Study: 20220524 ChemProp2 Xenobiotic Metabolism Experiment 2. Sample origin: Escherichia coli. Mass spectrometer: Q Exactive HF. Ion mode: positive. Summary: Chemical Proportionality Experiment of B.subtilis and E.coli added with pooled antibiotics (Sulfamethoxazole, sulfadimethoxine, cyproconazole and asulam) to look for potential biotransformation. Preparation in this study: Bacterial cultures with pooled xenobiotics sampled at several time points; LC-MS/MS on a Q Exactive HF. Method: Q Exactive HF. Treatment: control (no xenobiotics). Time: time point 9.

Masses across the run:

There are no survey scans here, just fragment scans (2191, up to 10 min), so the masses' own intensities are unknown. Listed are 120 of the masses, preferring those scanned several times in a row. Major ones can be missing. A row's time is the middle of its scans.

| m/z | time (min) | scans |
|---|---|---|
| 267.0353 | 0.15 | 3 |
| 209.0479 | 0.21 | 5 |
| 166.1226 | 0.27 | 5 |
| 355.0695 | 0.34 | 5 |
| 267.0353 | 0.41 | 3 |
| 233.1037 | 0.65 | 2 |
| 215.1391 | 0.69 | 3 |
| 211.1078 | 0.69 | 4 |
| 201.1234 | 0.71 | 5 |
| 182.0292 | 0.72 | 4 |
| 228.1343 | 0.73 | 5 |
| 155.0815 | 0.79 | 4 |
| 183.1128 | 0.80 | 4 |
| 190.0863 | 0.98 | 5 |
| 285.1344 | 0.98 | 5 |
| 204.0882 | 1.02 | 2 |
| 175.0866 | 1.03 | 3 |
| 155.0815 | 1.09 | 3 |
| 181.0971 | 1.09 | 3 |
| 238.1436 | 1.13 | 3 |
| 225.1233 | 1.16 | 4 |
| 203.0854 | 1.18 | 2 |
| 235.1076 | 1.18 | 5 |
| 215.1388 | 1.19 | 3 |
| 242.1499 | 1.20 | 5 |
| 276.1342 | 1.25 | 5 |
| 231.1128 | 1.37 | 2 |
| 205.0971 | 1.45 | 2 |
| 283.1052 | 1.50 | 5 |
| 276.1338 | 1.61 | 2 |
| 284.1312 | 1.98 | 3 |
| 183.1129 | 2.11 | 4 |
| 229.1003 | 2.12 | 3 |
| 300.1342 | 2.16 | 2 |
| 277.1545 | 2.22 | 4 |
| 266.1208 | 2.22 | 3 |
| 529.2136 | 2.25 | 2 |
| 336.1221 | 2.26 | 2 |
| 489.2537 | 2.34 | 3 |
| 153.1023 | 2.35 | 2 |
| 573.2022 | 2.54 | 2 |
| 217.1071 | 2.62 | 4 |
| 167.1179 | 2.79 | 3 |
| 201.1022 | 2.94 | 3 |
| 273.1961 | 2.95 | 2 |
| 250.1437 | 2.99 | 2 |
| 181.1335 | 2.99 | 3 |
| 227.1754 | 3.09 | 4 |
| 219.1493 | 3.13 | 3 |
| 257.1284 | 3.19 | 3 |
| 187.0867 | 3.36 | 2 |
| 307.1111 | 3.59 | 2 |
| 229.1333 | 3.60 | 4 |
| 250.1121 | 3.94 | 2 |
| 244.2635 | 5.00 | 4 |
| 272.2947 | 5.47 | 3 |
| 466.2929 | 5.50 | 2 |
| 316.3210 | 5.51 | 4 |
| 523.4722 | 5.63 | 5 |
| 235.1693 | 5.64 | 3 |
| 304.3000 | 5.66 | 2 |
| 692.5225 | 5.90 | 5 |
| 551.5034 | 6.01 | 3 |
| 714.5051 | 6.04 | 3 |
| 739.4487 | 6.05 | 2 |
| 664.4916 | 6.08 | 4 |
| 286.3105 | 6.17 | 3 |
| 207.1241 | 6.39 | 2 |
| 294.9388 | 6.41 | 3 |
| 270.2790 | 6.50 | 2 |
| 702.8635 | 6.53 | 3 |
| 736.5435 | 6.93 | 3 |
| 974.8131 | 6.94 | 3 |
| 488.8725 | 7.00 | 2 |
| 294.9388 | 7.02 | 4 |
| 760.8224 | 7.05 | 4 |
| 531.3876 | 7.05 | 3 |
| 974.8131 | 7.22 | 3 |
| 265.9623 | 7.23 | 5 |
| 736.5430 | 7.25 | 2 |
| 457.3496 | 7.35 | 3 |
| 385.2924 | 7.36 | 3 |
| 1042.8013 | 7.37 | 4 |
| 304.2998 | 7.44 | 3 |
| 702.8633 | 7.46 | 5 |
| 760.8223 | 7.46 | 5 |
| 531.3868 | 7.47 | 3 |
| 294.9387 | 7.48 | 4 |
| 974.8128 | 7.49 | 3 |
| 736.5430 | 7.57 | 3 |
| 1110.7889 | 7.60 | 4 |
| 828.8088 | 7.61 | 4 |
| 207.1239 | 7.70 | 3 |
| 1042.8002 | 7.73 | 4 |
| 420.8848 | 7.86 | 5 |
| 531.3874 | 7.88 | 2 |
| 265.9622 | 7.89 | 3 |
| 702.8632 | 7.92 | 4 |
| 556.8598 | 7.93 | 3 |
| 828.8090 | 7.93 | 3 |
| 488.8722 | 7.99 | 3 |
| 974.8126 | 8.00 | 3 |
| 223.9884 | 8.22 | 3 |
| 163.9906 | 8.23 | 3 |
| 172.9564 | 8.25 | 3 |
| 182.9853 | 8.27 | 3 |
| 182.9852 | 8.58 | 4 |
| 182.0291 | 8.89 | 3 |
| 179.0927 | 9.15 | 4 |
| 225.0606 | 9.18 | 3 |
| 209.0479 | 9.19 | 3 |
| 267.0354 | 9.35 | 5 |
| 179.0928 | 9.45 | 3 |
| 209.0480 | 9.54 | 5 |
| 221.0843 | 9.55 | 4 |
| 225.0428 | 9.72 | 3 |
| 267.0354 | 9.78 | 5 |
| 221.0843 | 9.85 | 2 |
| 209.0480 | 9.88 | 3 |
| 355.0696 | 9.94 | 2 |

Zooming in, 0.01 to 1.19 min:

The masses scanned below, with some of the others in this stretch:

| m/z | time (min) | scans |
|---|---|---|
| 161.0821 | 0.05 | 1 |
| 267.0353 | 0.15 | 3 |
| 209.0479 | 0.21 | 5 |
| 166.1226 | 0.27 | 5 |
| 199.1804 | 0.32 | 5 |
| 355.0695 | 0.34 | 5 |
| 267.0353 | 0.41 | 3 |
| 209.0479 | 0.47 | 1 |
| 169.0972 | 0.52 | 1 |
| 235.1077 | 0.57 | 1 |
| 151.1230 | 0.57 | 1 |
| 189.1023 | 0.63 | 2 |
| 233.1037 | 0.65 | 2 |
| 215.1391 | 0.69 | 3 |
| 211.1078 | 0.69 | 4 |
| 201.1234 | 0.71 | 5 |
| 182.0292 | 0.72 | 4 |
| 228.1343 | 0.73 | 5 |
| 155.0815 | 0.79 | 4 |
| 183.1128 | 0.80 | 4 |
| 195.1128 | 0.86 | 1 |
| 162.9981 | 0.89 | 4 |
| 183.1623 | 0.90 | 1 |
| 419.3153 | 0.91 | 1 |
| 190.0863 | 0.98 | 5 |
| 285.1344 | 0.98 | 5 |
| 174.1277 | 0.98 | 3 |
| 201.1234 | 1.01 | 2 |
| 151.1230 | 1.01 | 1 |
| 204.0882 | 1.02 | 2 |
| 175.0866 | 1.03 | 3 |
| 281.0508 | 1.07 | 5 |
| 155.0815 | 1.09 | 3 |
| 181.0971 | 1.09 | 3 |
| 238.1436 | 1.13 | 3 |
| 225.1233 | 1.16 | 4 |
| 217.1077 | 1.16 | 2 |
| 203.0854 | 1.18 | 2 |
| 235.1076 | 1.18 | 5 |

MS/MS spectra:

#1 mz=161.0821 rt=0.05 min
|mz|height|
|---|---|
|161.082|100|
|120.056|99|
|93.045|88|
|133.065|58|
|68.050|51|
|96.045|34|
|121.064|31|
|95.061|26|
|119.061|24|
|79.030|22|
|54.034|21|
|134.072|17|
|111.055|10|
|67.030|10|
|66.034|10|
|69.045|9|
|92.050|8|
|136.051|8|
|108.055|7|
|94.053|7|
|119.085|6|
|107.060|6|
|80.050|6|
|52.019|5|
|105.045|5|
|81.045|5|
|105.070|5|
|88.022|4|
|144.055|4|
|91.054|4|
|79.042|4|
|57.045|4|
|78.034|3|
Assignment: Assigned ions: 120.056 C6H6N3+, 93.045 C5H5N2+, 68.050 C4H6N+. Composition C8H9N4+; not identified further. (p = 1.00)

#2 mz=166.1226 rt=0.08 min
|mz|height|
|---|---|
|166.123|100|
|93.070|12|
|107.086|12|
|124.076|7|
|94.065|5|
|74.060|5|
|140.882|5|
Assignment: Composition C10H16NO+; not identified further. (p = 1.00)

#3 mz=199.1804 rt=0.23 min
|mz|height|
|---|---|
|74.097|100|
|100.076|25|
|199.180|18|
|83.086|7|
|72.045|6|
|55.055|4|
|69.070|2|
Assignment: C11H23N2O+; most likely C11H22N2O as [M+H]+. No structure assigned. (p = 0.96). Likely class: Organic carbonic acids and derivatives.
Possible structures for C11H22N2O [M+H]+ (probability): 3-cyclohexyl-1,1-diethylurea, CCN(CC)C(=O)NC1CCCCC1, p=0.20; other, p=0.80

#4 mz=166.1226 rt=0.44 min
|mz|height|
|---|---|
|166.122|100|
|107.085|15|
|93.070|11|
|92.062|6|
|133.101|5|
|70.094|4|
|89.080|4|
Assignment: Composition C10H16NO+; not identified further. (p = 1.00)

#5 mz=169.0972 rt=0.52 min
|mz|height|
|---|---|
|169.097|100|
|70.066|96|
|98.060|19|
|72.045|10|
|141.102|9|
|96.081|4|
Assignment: Assigned ions: 141.102 C7H13N2O+, 98.060 C5H8NO+, 72.045 C3H6NO+, 70.066 C4H8N+. Composition C8H13N2O2+; not identified further. (p = 1.00) Likely class: Carboxylic acids and derivatives. May be an in-source fragment.

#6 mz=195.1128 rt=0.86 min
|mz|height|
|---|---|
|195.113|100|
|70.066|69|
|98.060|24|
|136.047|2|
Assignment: [M+H]+ of C10H14N2O2; a weak lead is O=C1C2CCCN2C(=O)C2CCCN12 or something close to it. (p = 0.61) Likely class: Carboxylic acids and derivatives.

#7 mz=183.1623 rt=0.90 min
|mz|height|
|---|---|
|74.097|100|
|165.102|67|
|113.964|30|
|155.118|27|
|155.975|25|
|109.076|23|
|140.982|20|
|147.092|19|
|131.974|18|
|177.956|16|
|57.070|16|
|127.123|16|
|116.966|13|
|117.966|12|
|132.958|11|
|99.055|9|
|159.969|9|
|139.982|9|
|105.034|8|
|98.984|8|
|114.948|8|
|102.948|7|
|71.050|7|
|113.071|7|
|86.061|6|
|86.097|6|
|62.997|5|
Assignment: By mass alone: 109.076 C6H9N2+, 86.097 C5H12N+, 74.097 C4H12N+.

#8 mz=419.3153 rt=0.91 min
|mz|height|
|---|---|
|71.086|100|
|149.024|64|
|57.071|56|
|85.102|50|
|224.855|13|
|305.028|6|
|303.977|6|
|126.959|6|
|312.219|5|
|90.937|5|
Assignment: Fragments: 149.024 C8H5O3+, 71.086 C5H11+, 57.071 C4H9+. C26H43O4+; most likely C26H42O4 as [M+H]+. No structure assigned. (p = 0.96) Likely class: Benzene and substituted derivatives.

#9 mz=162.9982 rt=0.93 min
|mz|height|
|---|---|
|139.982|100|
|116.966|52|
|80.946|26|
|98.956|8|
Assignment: Reads as inorganic or metal-containing ion. (p = 0.80)

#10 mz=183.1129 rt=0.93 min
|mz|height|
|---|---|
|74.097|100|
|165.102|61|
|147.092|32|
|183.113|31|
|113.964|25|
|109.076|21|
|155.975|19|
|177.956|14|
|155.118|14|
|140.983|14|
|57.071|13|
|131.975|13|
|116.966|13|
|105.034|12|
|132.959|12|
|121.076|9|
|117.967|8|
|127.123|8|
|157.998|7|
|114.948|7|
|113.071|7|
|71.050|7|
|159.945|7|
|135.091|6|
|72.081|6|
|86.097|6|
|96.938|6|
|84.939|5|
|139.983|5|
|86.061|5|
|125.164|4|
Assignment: Mass differences fit H2O to 165.102, CO to 155.118, 2 H2O to 147.092. Assigned ions: 165.102 C9H13N2O+, 74.097 C4H12N+. C9H15N2O2+; most likely C9H14N2O2 as [M+H]+. No structure assigned. (p = 0.74)

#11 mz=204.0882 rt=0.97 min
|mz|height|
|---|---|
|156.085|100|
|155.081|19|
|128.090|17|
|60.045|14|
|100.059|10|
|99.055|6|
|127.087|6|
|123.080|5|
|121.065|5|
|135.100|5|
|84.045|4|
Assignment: Mass differences fit CH4S to 156.085. Composition C8H15N2O2S+; not identified further. The selected precursor is its M+1 isotope peak.

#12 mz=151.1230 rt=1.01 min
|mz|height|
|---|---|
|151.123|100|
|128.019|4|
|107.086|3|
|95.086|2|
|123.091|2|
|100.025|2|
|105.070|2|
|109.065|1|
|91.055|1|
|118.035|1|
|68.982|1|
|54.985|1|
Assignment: Mass differences fit C2H4 to 123.091. Ion formula probably C9H15N2+. The call may need more than this one scan.

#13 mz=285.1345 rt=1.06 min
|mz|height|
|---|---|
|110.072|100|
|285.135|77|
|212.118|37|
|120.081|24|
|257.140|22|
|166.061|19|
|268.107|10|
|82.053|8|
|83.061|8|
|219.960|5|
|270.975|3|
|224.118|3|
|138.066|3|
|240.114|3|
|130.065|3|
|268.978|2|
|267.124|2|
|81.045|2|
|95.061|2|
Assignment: Mass differences fit NH3 to 268.107, CO to 257.140. Assigned product ions: 212.118 C13H14N3+, 110.072 C5H8N3+. Likely CYCLO(-HIS-PHE), O=C1NC(Cc2cnc[nH]2)C(=O)NC1Cc1ccccc1 or a close isomer (C15H16N4O2, [M+H]+). (p = 0.71) Likely class: Carboxylic acids and derivatives.

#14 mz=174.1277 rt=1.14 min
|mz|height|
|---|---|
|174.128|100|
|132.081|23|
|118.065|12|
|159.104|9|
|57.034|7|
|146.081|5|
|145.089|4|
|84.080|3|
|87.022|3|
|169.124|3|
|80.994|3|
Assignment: Mass differences fit C3H6 to 132.081, C4H8 to 118.065. [M+H]+ of C12H15N, probably 2,2,4-Trimethyl-1,2-dihydroquinoline, CC1=CC(C)(C)Nc2ccccc21. (p = 0.74).
Possible structures for C12H15N [M+H]+ (probability): 2,2,4-Trimethyl-1,2-dihydroquinoline, CC1=CC(C)(C)Nc2ccccc21, p=0.74; other, p=0.26

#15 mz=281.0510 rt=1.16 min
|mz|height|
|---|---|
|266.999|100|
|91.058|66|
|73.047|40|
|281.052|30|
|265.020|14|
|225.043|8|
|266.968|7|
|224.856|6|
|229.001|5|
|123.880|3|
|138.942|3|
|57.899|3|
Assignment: Reads as siloxane background ion. (p = 0.95)

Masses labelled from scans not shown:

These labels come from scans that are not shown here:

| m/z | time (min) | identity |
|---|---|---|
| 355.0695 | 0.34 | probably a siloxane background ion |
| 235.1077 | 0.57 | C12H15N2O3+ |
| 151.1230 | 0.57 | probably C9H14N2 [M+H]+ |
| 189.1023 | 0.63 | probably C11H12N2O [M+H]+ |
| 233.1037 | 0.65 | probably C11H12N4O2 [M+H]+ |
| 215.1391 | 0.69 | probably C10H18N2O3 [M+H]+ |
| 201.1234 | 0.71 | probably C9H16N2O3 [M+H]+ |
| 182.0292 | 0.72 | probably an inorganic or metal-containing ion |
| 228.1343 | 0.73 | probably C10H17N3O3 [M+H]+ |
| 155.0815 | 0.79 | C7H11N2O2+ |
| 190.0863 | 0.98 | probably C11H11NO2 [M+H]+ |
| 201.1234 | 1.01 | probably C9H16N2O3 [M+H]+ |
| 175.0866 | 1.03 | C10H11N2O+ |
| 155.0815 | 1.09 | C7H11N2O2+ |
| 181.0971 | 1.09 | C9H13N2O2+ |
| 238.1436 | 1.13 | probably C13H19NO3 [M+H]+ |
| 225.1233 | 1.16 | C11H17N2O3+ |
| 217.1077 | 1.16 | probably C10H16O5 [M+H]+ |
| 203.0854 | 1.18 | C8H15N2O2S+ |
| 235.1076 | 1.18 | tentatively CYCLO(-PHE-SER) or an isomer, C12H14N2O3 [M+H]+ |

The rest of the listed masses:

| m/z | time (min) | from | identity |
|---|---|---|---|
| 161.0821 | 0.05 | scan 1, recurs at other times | C8H9N4+ (perhaps background, or a peak's tail) |
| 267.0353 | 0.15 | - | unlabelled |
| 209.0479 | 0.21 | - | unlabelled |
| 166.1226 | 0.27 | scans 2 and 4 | C10H16NO+ |
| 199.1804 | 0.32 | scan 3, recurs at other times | probably C11H22N2O [M+H]+ (perhaps background, or a peak's tail) |
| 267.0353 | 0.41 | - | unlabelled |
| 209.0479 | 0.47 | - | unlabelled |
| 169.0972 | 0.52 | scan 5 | C8H13N2O2+ |
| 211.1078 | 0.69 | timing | probably [M+H-NH3]+ of the molecule that gives 228.1343 (C10H17N3O3) |
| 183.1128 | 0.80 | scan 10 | probably C9H14N2O2 [M+H]+ |
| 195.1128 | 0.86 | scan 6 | tentatively O=C1C2CCCN2C(=O)C2CCCN12 or an isomer, C10H14N2O2 [M+H]+ |
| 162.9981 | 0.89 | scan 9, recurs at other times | probably an inorganic or metal-containing ion (perhaps background, or a peak's tail) |
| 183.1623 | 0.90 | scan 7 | unlabelled |
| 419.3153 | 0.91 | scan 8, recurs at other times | probably C26H42O4 [M+H]+ (perhaps background, or a peak's tail) |
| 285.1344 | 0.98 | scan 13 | likely CYCLO(-HIS-PHE) or an isomer, C15H16N4O2 [M+H]+ |
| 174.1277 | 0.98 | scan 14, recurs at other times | likely 2,2,4-Trimethyl-1,2-dihydroquinoline, C12H15N [M+H]+, usually a lab contaminant (perhaps background, or a peak's tail) |
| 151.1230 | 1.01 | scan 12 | tentatively C9H15N2+ |
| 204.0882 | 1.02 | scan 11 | perhaps an isotope peak of C8H15N2O2S+ |
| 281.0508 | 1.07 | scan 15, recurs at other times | probably a siloxane background ion (perhaps background, or a peak's tail) |

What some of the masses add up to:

- At 0.73 min, 2 masses probably come from one molecule, C10H17N3O3: 228.1343 [M+H]+ and 211.1078 [M+H-NH3]+.